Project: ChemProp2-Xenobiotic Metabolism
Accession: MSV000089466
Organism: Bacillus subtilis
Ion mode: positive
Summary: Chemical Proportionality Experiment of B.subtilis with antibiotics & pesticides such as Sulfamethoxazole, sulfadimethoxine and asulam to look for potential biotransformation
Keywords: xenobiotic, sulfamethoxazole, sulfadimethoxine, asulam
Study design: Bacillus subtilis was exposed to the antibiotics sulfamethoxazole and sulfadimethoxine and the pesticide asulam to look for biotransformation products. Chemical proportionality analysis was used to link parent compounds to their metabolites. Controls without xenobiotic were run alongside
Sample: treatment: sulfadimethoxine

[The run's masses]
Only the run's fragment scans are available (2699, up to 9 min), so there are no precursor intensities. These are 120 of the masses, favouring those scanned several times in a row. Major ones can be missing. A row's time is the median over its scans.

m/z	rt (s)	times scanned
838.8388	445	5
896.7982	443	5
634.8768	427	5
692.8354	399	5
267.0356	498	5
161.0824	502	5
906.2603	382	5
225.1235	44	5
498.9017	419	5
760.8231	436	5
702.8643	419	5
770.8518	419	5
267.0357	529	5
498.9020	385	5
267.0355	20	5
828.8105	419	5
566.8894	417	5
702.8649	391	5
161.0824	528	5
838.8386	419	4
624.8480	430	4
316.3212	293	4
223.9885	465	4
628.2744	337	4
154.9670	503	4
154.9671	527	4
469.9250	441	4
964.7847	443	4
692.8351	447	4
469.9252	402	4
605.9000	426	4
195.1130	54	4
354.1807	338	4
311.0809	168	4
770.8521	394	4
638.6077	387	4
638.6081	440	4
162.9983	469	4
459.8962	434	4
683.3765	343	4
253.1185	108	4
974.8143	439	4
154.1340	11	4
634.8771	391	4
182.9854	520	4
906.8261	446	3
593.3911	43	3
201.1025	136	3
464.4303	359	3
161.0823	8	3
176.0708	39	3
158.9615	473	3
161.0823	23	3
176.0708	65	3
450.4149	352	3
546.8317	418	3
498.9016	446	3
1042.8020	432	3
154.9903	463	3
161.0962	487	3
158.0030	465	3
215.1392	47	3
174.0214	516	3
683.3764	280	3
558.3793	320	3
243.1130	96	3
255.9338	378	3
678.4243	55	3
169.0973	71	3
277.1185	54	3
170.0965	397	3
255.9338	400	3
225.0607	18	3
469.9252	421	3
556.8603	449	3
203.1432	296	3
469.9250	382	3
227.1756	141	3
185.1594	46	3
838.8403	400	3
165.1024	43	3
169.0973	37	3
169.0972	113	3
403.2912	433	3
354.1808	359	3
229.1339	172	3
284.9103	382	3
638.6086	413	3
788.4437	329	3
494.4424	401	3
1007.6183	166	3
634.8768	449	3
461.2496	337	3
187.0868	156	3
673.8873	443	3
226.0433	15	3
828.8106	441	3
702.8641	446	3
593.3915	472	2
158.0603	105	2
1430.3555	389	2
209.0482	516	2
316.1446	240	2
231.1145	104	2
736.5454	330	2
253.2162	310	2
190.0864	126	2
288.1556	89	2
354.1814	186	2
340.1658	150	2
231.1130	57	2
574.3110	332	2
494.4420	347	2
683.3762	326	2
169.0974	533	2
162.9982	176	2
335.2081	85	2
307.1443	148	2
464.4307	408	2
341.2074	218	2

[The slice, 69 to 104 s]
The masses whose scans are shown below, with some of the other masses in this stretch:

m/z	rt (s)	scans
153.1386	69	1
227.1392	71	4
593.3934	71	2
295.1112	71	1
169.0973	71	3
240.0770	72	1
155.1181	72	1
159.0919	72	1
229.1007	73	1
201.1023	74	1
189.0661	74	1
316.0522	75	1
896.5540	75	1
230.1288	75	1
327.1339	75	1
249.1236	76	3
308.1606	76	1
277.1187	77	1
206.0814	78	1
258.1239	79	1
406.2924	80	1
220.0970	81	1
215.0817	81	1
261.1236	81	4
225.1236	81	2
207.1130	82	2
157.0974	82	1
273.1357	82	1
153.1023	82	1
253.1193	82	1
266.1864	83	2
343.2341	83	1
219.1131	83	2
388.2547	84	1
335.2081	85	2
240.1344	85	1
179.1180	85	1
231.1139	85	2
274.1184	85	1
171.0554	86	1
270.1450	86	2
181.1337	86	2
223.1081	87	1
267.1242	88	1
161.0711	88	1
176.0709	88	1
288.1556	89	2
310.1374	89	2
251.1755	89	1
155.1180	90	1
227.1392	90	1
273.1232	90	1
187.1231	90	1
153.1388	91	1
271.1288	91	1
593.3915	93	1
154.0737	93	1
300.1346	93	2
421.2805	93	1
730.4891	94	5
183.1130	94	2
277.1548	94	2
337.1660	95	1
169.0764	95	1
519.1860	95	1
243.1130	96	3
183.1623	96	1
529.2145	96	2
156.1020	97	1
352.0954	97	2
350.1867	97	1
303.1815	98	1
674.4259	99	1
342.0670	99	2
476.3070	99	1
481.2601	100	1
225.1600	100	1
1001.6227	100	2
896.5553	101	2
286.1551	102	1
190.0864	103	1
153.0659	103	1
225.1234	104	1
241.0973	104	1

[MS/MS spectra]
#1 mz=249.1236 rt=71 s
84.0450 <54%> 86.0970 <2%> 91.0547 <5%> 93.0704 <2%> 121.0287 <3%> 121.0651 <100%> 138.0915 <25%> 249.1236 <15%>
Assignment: C13H17N2O3+; most likely C13H16N2O3 as [M+H]+. No structure assigned. Confidence 0.71. Class: Carboxylic acids and derivatives.
Annotated peaks: 84.0450 C4H6NO+ | 91.0547 C7H7+ | 121.0651 C8H9O+ | 138.0915 C8H12NO+ | 249.1236 precursor
Possible structures for C13H16N2O3 [M+H]+ (probability): N-[2-(4-hydroxyphenyl)ethyl]-5-oxopyrrolidine-2-carboxamide, O=C1CCC(C(=O)NCCc2ccc(O)cc2)N1 0.12 | other 0.88

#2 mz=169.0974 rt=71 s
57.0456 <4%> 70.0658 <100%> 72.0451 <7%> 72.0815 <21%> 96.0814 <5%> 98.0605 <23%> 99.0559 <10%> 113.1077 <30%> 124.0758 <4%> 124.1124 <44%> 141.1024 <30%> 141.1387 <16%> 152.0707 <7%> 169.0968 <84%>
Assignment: [M+H]+ of C8H12N2O2; best candidate, uncertain: Cyclo(-Ala-Pro), CC1N=C(O)C2CCCN2C1=O. Confidence 0.64.
Annotated peaks: 57.0456 C2H5N2+ | 70.0658 C4H8N+ loss of C4H5NO2 | 72.0451 C3H6NO+ loss of C5H7NO | 72.0815 C4H10N+ loss of C4H3NO2 | 96.0814 C6H10N+ loss of C2H3NO2 | 98.0605 C5H8NO+ loss of C3H5NO | 99.0559 C4H7N2O+ loss of C4H6O | 113.1077 C6H13N2+ loss of C2O2 | 141.1024 C7H13N2O+ loss of CO | 152.0707 C8H10NO2+ loss of NH3 | 169.0968 precursor
Possible structures for C8H12N2O2 [M+H]+ (probability): Cyclo(-Ala-Pro), CC1N=C(O)C2CCCN2C1=O 0.64 | 3-methyl-6-propan-2-ylidenepiperazine-2,5-dione, CC(C)=C1NC(=O)C(C)NC1=O 0.03 | other 0.33

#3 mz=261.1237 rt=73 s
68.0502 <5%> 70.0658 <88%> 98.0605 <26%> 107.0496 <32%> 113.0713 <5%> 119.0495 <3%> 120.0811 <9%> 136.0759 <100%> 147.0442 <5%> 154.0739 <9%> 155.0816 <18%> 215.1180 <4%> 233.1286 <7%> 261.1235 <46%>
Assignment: cyclo(tyrosyl-prolyl), C14H16N2O3, [M+H]+, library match (level 2). SMILES O=C1C(Cc2ccc(O)cc2)N=C(O)C2CCCN12. Compound class: Organic acids and derivatives > Carboxylic acids and derivatives.
Annotated peaks: 70.0658 C4H8N+ pyrrolinium (proline/pyrrolidine immonium) | 98.0605 C5H8NO+ | 107.0496 C7H7O+ hydroxybenzyl | 113.0713 C5H9N2O+ | 119.0495 C8H7O+ | 136.0759 C8H10NO+ tyrosine immonium | 147.0442 C9H7O2+ | 155.0816 C7H11N2O2+ (piece *C1N=C(O)C2CCCN2C1=O) | 233.1286 C13H17N2O2+ loss of CO | 261.1235 precursor

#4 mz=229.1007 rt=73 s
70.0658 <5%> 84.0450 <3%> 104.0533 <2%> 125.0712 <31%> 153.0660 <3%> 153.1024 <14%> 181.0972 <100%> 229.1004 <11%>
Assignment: The ion is C10H17N2O2S+. Confidence 1.00.
Annotated peaks: 70.0658 C4H8N+ | 125.0712 C6H9N2O+ | 153.1024 C8H13N2O+ loss of C2H4OS | 181.0972 C9H13N2O2+ loss of CH4S | 229.1004 precursor

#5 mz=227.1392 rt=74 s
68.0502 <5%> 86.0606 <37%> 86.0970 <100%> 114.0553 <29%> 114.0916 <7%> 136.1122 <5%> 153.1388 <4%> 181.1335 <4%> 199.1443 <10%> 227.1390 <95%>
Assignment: Neutral formula C11H18N2O3 ([M+H]+); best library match cyclo(L-Leu-L-4-Hyp), SMILES CC(C)CC1NC(=O)C2CC(O)CN2C1=O. Regioisomers cannot be ruled out by MS2. Belongs to Organic acids and derivatives > Carboxylic acids and derivatives.
Annotated peaks: 68.0502 C4H6N+ | 86.0606 C4H8NO+ | 86.0970 C5H12N+ | 114.0553 C5H8NO2+ | 114.0916 C6H12NO+ | 136.1122 C9H14N+ loss of C2H5NO3 | 153.1388 C9H17N2+ loss of C2H2O3 | 181.1335 C10H17N2O+ loss of CH2O2 | 199.1443 C10H19N2O2+ loss of CO | 227.1390 precursor

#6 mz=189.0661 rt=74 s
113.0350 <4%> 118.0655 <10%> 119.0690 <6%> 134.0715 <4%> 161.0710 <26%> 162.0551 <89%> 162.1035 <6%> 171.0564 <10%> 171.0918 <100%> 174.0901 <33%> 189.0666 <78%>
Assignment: The ion is C10H9N2O2+.

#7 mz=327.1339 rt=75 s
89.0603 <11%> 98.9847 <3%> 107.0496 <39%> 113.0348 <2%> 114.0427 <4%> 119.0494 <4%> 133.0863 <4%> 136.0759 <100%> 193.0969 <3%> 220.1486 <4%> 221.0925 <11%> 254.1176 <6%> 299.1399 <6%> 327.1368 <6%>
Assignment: Level 3: related to the [M+H]+ ion of Tyr-Tyr, NC(Cc1ccc(O)cc1)C(=O)NC(Cc1ccc(O)cc1)C(=O)O, with -H2O (-18.0106 Da). That gives C18H19N2O4+. Treat the relationship as a lead only.
Annotated peaks: 107.0496 C7H7O+ | 119.0494 C8H7O+ | 136.0759 C8H10NO+ | 299.1399 C17H19N2O3+ loss of CO | 327.1368 precursor

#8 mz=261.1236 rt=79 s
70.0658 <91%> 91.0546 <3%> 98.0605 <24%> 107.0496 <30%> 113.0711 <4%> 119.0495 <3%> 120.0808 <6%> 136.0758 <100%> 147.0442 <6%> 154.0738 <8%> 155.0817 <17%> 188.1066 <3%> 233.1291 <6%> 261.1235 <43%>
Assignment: cyclo(tyrosyl-prolyl), C14H16N2O3, [M+H]+, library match (level 2). SMILES O=C1C(Cc2ccc(O)cc2)N=C(O)C2CCCN12. Belongs to Carboxylic acids and derivatives.
Annotated peaks: 70.0658 C4H8N+ pyrrolinium (proline/pyrrolidine immonium) | 98.0605 C5H8NO+ | 107.0496 C7H7O+ hydroxybenzyl | 113.0711 C5H9N2O+ | 119.0495 C8H7O+ | 136.0758 C8H10NO+ tyrosine immonium | 147.0442 C9H7O2+ | 155.0817 C7H11N2O2+ (piece *C1N=C(O)C2CCCN2C1=O) | 188.1066 C12H14NO+ loss of C2H3NO2 | 233.1291 C13H17N2O2+ loss of CO | 261.1235 precursor

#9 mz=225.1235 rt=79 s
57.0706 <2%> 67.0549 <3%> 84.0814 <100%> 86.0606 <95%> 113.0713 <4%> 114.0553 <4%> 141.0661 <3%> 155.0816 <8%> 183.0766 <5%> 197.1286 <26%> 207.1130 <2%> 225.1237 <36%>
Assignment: C11H17N2O3+; most likely C11H16N2O3 as [M+H]+. No structure assigned. Confidence 0.86. Class: Carboxylic acids and derivatives.
Annotated peaks: 84.0814 C5H10N+ | 86.0606 C4H8NO+ | 155.0816 C7H11N2O2+ loss of C4H6O | 183.0766 C8H11N2O3+ loss of C3H6 | 197.1286 C10H17N2O2+ loss of CO | 225.1237 precursor

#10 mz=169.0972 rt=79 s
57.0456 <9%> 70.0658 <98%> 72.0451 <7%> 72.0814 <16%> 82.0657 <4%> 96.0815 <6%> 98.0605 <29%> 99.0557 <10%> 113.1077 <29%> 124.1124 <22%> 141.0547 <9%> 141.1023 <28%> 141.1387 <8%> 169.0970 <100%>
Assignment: [M+H]+ of C8H12N2O2; best candidate, uncertain: Cyclo(-Ala-Pro), CC1N=C(O)C2CCCN2C1=O. Confidence 0.64.
Annotated peaks: 57.0456 C2H5N2+ | 70.0658 C4H8N+ loss of C4H5NO2 | 72.0451 C3H6NO+ loss of C5H7NO | 72.0814 C4H10N+ loss of C4H3NO2 | 96.0815 C6H10N+ loss of C2H3NO2 | 98.0605 C5H8NO+ loss of C3H5NO | 99.0557 C4H7N2O+ loss of C4H6O | 113.1077 C6H13N2+ loss of C2O2 | 141.1023 C7H13N2O+ loss of CO | 169.0970 precursor
Possible structures for C8H12N2O2 [M+H]+ (probability): Cyclo(-Ala-Pro), CC1N=C(O)C2CCCN2C1=O 0.64 | 3-methyl-6-propan-2-ylidenepiperazine-2,5-dione, CC(C)=C1NC(=O)C(C)NC1=O 0.03 | other 0.33

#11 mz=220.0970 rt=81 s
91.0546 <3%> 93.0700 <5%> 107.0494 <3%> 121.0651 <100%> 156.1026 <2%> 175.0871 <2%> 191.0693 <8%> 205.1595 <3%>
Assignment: The ion is C12H14NO3+. Confidence 0.99.
Annotated peaks: 93.0700 C7H9+ | 121.0651 C8H9O+ loss of C4H5NO2

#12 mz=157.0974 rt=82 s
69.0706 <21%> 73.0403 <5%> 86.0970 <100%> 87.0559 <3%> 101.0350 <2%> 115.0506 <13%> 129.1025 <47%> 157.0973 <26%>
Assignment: C7H13N2O2+; most likely C7H12N2O2 as [M+H]+. No structure assigned. Confidence 0.71.
Annotated peaks: 69.0706 C5H9+ loss of C2H4N2O2 | 73.0403 C2H5N2O+ loss of C5H8O | 86.0970 C5H12N+ loss of C2HNO2 | 115.0506 C4H7N2O2+ loss of C3H6 | 129.1025 C6H13N2O+ loss of CO | 157.0973 precursor
Possible structures (probability): 5-isobutylhydantoin, CC(C)CC1NC(=O)NC1=O as [M+H]+ 0.13 | 5-butan-2-ylimidazolidine-2,4-dione, CCC(C)C1NC(=O)NC1=O as [M+H]+ 0.05 | CC(C)CC(NC(N)=O)C(=O)O as [M+H-H2O]+ 0.04 | other 0.78

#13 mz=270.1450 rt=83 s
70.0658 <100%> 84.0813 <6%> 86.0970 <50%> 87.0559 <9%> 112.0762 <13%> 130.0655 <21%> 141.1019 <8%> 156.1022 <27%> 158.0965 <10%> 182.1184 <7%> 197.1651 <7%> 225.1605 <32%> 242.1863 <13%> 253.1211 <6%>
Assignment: Tentative composition C12H20N3O4+. Confidence 0.51.
Annotated peaks: 70.0658 C4H8N+ | 84.0813 C5H10N+ | 86.0970 C5H12N+ | 87.0559 C3H7N2O+ | 112.0762 C6H10NO+ | 130.0655 C9H8N+ | 141.1019 C7H13N2O+ | 156.1022 C8H14NO2+ | 158.0965 C11H12N+ | 182.1184 C10H16NO2+ loss of C2H4N2O2

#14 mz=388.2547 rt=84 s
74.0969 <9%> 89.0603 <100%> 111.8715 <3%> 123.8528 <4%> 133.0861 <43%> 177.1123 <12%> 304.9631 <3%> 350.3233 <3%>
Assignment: [M+NH4]+ of C16H34O9: Octaethylene glycol, OCCOCCOCCOCCOCCOCCOCCOCCO. Confidence 0.90. Class: Organooxygen compounds.
Annotated peaks: 89.0603 C4H9O2+ (piece *CCOCCO) | 133.0861 C6H13O3+ (piece *CCOCCOCCO) | 177.1123 C8H17O4+ (piece *CCOCCOCCOCCO)
Possible structures for C16H34O9 [M+NH4]+ (probability): Octaethylene glycol, OCCOCCOCCOCCOCCOCCOCCOCCO 0.90 | other 0.10

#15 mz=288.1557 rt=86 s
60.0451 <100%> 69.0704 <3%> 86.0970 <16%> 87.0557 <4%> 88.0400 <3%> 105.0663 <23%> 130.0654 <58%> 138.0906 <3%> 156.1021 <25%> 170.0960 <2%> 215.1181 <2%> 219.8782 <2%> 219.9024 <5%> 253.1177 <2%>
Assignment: Tentative composition C12H22N3O5+. Another ion of the same compound would help confirm this. Confidence 0.84.
Annotated peaks: 60.0451 C2H6NO+ | 86.0970 C5H12N+ | 87.0557 C3H7N2O+ | 105.0663 C3H9N2O2+ | 130.0654 C9H8N+ | 156.1021 C8H14NO2+

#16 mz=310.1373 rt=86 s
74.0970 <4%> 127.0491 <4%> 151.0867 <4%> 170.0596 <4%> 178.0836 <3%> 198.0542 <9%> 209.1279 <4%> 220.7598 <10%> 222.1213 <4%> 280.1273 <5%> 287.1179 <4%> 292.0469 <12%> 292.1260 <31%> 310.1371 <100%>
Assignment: Tentative composition C12H21N3NaO5+.

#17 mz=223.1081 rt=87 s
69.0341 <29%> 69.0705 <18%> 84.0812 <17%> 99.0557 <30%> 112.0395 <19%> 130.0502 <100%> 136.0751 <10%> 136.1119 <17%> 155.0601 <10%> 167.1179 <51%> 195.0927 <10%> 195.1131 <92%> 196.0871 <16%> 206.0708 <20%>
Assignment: Losses from the precursor: CO to 195.1131. Small ions: 167.1179 C9H15N2O+, 130.0502 C5H8NO3+, 112.0395 C5H6NO2+, 99.0557 C4H7N2O+, 84.0812 C5H10N+, 69.0705 C5H9+, 69.0341 C4H5O+. Tentative formulas, best first: C11H15N2O3+ 0.47. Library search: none.

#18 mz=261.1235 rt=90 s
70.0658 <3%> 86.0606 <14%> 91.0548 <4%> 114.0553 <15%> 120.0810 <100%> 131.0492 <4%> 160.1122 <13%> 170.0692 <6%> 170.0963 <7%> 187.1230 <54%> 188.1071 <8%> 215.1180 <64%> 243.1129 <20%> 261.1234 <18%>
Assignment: [M+H]+ of C14H16N2O3; probably cyclo(-L-Phe-D-6-Hyp), O=C1C(Cc2ccccc2)N=C(O)C2(O)CCCN12 or a near isomer. Confidence 0.73. Class: Carboxylic acids and derivatives.
Annotated peaks: 86.0606 C4H8NO+ | 114.0553 C5H8NO2+ | 120.0810 C8H10N+ | 160.1122 C11H14N+ | 170.0963 C12H12N+ loss of C2H5NO3 | 187.1230 C12H15N2+ loss of C2H2O3 | 188.1071 C12H14NO+ loss of C2H3NO2 | 215.1180 C13H15N2O+ loss of CH2O2 | 243.1129 C14H15N2O2+ loss of H2O | 261.1234 precursor

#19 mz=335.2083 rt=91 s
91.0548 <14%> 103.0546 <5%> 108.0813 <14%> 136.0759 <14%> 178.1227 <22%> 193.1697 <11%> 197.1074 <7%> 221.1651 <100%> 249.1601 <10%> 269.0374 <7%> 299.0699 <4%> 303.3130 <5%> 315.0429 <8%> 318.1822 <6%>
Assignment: Tentative composition C17H27N4O3+. Confidence 0.76.
Annotated peaks: 91.0548 C7H7+ | 103.0546 C8H7+ | 108.0813 C7H10N+ | 136.0759 C8H10NO+ | 178.1227 C11H16NO+ | 193.1697 C12H21N2+ | 221.1651 C13H21N2O+ | 249.1601 C14H21N2O2+ loss of C3H6N2O | 318.1822 C17H24N3O3+ loss of NH3

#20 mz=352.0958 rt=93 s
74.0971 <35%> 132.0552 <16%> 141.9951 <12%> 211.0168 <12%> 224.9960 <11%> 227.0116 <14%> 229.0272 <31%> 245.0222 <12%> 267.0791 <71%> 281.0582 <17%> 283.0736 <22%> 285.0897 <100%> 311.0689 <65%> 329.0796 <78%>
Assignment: Probably not a sample metabolite as such: iron adduct ion, FeC14H22N3O4+. Confidence 0.89.

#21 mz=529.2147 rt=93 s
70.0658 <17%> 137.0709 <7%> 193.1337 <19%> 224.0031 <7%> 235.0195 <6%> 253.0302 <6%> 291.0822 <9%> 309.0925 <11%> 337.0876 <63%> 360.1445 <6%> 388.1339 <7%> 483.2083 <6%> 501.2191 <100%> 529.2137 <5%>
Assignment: Small ions: 137.0709 C7H9N2O+. No confident formula. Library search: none.

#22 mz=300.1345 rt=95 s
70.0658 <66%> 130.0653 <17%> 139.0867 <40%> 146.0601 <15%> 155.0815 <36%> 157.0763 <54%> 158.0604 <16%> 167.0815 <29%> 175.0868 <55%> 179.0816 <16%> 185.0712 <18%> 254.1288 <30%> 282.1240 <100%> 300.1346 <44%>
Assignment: [M+H]+ of C16H17N3O3; a weak lead is O=C1C2CC3(O)c4ccccc4NC3N2C(=O)C2CCCN12 or something close to it. Confidence 0.53. Class: Indoles and derivatives.
Annotated peaks: 70.0658 C4H8N+ | 130.0653 C9H8N+ | 139.0867 C7H11N2O+ | 146.0601 C9H8NO+ | 155.0815 C7H11N2O2+ | 157.0763 C10H9N2+ | 158.0604 C10H8NO+ | 167.0815 C8H11N2O2+ | 175.0868 C10H11N2O+ | 179.0816 C9H11N2O2+ | 185.0712 C11H9N2O+ | 254.1288 C15H16N3O+ loss of CH2O2 | 282.1240 C16H16N3O2+ loss of H2O | 300.1346 precursor

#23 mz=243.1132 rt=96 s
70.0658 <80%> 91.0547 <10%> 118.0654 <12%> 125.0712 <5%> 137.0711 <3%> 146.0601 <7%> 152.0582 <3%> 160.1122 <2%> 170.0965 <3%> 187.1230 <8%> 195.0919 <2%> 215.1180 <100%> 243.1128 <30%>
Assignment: C14H15N2O2+; most likely C14H14N2O2 as [M+H]+. No structure assigned. Confidence 0.82.
Annotated peaks: 70.0658 C4H8N+ | 91.0547 C7H7+ | 118.0654 C8H8N+ | 125.0712 C6H9N2O+ | 146.0601 C9H8NO+ loss of C5H7NO | 187.1230 C12H15N2+ loss of C2O2 | 215.1180 C13H15N2O+ loss of CO | 243.1128 precursor
Possible structures (probability): O=C1NC(=Cc2ccccc2)C(=O)N2CCCC12 as [M+H]+ 0.29 | O=C1NC(C(O)c2ccccc2)C(=O)N2CCCC12 as [M+H-H2O]+ 0.04 | other 0.67

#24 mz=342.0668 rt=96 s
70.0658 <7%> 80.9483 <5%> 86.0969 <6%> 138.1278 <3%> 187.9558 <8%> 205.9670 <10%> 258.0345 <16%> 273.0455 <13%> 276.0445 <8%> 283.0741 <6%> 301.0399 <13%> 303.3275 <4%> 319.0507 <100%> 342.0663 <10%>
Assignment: Reads as metal adduct ion. Confidence 0.69.

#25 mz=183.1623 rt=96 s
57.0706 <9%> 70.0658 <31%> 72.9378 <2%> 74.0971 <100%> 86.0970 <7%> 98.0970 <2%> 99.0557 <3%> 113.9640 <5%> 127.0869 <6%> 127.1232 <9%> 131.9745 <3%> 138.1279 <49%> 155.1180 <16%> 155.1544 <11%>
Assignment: Small ions: 155.1544 C9H19N2+, 138.1279 C9H16N+, 127.1232 C7H15N2+, 86.0970 C5H12N+. No confident formula. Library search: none.

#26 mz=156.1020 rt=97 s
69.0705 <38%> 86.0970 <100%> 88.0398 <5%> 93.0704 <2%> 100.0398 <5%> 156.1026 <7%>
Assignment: C8H14NO2+; most likely C8H13NO2 as [M+H]+. No structure assigned. Confidence 0.86.
Annotated peaks: 69.0705 C5H9+ loss of C3H5NO2 | 86.0970 C5H12N+ loss of C3H2O2 | 88.0398 C3H6NO2+ loss of C5H8 | 100.0398 C4H6NO2+ loss of C4H8 | 156.1026 precursor
Possible structures for C8H13NO2 [M+H]+ (probability): 2-butan-2-yl-3-hydroxy-1,2-dihydropyrrol-5-one, CCC(C)C1NC(=O)C=C1O 0.08 | 3-hydroxy-2-(2-methylpropyl)-1,2-dihydropyrrol-5-one, CC(C)CC1NC(=O)C=C1O 0.05 | other 0.87

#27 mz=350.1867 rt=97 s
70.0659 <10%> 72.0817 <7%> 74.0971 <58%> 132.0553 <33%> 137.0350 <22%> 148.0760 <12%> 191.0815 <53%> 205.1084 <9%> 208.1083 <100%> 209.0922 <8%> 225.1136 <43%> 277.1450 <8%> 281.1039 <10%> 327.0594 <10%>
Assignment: No confident formula. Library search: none.

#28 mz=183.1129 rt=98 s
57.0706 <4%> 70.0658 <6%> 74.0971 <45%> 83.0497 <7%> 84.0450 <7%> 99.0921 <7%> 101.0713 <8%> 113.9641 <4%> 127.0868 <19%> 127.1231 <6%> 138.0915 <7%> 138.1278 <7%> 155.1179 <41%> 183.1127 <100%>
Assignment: Tentative composition C9H15N2O2+. May be an in-source fragment. Confidence 0.59.
Annotated peaks: 57.0706 C4H9+ | 70.0658 C4H8N+ | 74.0971 C4H12N+ | 83.0497 C5H7O+ | 84.0450 C4H6NO+ loss of C5H9NO | 99.0921 C5H11N2+ loss of C4H4O2 | 101.0713 C4H9N2O+ loss of C5H6O | 127.0868 C6H11N2O+ loss of C3H4O | 127.1231 C7H15N2+ loss of C2O2 | 138.0915 C8H12NO+ loss of CH3NO | 155.1179 C8H15N2O+ loss of CO | 183.1127 precursor

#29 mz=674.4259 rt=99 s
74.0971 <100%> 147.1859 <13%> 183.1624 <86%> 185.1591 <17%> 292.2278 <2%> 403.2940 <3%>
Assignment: Small ions: 74.0971 C4H12N+. Tentative formulas, best first: C38H60NO9+ 0.38. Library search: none.

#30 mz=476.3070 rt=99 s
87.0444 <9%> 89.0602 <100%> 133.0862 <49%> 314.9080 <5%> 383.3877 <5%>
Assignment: Likely decaethylene glycol, OCCOCCOCCOCCOCCOCCOCCOCCOCCOCCO (C20H42O11, [M+NH4]+). Confidence 0.81. Class: Organooxygen compounds.
Annotated peaks: 87.0444 C4H7O2+ | 89.0602 C4H9O2+ (piece *CCOCCO) | 133.0862 C6H13O3+ (piece *CCOCCOCCO)
Possible structures for C20H42O11 [M+NH4]+ (probability): decaethylene glycol, OCCOCCOCCOCCOCCOCCOCCOCCOCCOCCO 0.81 | COC(COCCOCCOCCOCCOCCOCCOCCOCCO)OC 0.03 | other 0.16

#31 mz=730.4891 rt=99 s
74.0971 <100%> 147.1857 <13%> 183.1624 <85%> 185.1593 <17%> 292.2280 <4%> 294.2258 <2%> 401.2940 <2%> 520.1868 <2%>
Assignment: Small ions: 74.0971 C4H12N+. Tentative formulas, best first: C42H68NO9+ 0.48. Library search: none.

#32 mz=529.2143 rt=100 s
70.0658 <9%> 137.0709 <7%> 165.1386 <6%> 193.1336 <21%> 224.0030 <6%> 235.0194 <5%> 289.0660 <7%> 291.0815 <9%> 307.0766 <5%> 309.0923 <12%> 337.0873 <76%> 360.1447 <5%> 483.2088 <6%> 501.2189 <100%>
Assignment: Losses from the precursor: CO to 501.2189. Small ions: 165.1386 C10H17N2+, 137.0709 C7H9N2O+. No confident formula. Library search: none.

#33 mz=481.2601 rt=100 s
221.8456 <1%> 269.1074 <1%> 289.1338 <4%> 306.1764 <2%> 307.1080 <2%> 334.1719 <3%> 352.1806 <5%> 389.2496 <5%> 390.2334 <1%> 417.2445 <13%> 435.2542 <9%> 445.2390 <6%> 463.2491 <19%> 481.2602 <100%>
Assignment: Losses from the precursor: H2O to 463.2491, 2 H2O to 445.2390, CH2O2 to 435.2542, CH2O2 + H2O to 417.2445. No confident formula. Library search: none.

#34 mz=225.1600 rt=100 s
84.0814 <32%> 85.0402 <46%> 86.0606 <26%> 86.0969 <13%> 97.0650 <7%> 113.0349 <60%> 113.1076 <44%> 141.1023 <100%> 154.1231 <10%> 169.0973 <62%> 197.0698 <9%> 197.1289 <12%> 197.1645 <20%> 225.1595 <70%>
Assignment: Tentative composition C12H21N2O2+. Confidence 0.89.
Annotated peaks: 84.0814 C5H10N+ | 85.0402 C3H5N2O+ | 86.0606 C4H8NO+ | 86.0969 C5H12N+ | 97.0650 C6H9O+ | 113.0349 C4H5N2O2+ | 113.1076 C6H13N2+ | 141.1023 C7H13N2O+ loss of C5H8O | 154.1231 C9H16NO+ loss of C3H5NO | 169.0973 C8H13N2O2+ loss of C4H8 | 197.1289 C10H17N2O2+ loss of C2H4 | 197.1645 C11H21N2O+ loss of CO | 225.1595 precursor

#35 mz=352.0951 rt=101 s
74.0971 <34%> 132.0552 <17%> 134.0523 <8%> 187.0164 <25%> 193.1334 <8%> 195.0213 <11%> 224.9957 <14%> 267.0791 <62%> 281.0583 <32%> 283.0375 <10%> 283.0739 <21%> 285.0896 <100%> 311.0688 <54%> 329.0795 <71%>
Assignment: Probably not a sample metabolite as such: iron adduct ion, FeC14H22N3O4+. Confidence 0.89.

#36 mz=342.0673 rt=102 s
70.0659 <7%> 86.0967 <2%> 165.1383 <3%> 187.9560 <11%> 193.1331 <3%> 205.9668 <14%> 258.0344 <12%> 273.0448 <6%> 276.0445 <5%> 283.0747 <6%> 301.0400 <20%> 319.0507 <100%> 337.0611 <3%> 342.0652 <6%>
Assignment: Reads as metal adduct ion. Confidence 0.69.

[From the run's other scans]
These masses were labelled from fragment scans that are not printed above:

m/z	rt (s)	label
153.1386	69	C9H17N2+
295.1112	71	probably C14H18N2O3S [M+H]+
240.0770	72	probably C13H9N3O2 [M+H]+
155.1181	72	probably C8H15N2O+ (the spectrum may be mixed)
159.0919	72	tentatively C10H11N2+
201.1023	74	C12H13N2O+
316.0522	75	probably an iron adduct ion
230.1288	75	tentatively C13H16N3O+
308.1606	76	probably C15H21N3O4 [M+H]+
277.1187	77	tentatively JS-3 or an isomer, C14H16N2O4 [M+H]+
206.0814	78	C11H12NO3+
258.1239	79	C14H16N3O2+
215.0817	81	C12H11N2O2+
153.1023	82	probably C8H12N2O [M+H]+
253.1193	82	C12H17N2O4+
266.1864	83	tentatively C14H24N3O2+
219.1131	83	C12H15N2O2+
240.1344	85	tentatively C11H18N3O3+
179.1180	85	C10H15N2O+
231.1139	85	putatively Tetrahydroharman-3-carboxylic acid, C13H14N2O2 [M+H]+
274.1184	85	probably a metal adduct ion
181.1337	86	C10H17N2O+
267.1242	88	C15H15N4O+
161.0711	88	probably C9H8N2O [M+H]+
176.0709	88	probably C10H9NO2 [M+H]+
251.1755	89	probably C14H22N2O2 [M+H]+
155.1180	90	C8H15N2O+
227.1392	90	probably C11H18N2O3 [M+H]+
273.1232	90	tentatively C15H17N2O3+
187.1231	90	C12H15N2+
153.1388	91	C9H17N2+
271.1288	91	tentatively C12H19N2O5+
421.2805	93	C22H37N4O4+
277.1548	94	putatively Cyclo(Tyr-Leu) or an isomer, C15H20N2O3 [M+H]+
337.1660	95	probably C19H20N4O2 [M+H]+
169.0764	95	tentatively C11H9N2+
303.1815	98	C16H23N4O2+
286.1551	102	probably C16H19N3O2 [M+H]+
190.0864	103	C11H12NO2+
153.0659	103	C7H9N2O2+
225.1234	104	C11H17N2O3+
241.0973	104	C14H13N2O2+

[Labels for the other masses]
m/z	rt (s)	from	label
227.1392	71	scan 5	putatively cyclo(L-Leu-L-4-Hyp) or an isomer, C11H18N2O3 [M+H]+
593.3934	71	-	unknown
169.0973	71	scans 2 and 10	tentatively Cyclo(-Ala-Pro), C8H12N2O2 [M+H]+
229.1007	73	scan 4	C10H17N2O2S+
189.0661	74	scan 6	probably C10H9N2O2+
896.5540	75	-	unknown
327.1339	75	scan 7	C18H19N2O4+
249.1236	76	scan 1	probably C13H16N2O3 [M+H]+
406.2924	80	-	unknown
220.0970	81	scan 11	C12H14NO3+
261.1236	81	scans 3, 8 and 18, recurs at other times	putatively cyclo(tyrosyl-prolyl), C14H16N2O3 [M+H]+ (perhaps background, or a peak's tail)
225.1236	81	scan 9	probably C11H16N2O3 [M+H]+
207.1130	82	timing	probably [M+H-H2O]+ of the molecule that gives 225.1236 (C11H16N2O3)
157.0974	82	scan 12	probably C7H12N2O2 [M+H]+
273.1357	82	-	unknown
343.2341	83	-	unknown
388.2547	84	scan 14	Octaethylene glycol, C16H34O9 [M+NH4]+, usually a lab contaminant
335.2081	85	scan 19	tentatively C17H27N4O3+
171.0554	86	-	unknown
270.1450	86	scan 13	tentatively C12H20N3O4+
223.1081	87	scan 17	unknown
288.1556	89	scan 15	tentatively C12H22N3O5+
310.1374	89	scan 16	tentatively C12H21N3NaO5+
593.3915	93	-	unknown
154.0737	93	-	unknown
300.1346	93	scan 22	tentatively O=C1C2CC3(O)c4ccccc4NC3N2C(=O)C2CCCN12 or an isomer, C16H17N3O3 [M+H]+
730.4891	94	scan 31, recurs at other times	unknown (perhaps background, or a peak's tail)
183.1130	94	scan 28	tentatively C9H15N2O2+
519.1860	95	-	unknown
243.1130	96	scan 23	probably C14H14N2O2 [M+H]+
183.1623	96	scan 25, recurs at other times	unknown (perhaps background, or a peak's tail)
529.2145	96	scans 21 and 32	unknown
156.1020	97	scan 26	probably C8H13NO2 [M+H]+
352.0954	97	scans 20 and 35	probably an iron adduct ion
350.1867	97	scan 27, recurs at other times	unknown (perhaps background, or a peak's tail)
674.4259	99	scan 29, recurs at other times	unknown (perhaps background, or a peak's tail)
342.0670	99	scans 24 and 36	probably a metal adduct ion
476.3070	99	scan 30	likely decaethylene glycol, C20H42O11 [M+NH4]+, usually a lab contaminant
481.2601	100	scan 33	unknown
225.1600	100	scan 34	tentatively C12H21N2O2+
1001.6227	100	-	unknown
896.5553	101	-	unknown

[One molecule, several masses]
- At 81 s, 2 masses probably come from one molecule, C11H16N2O3: 225.1236 [M+H]+ and 207.1130 [M+H-H2O]+.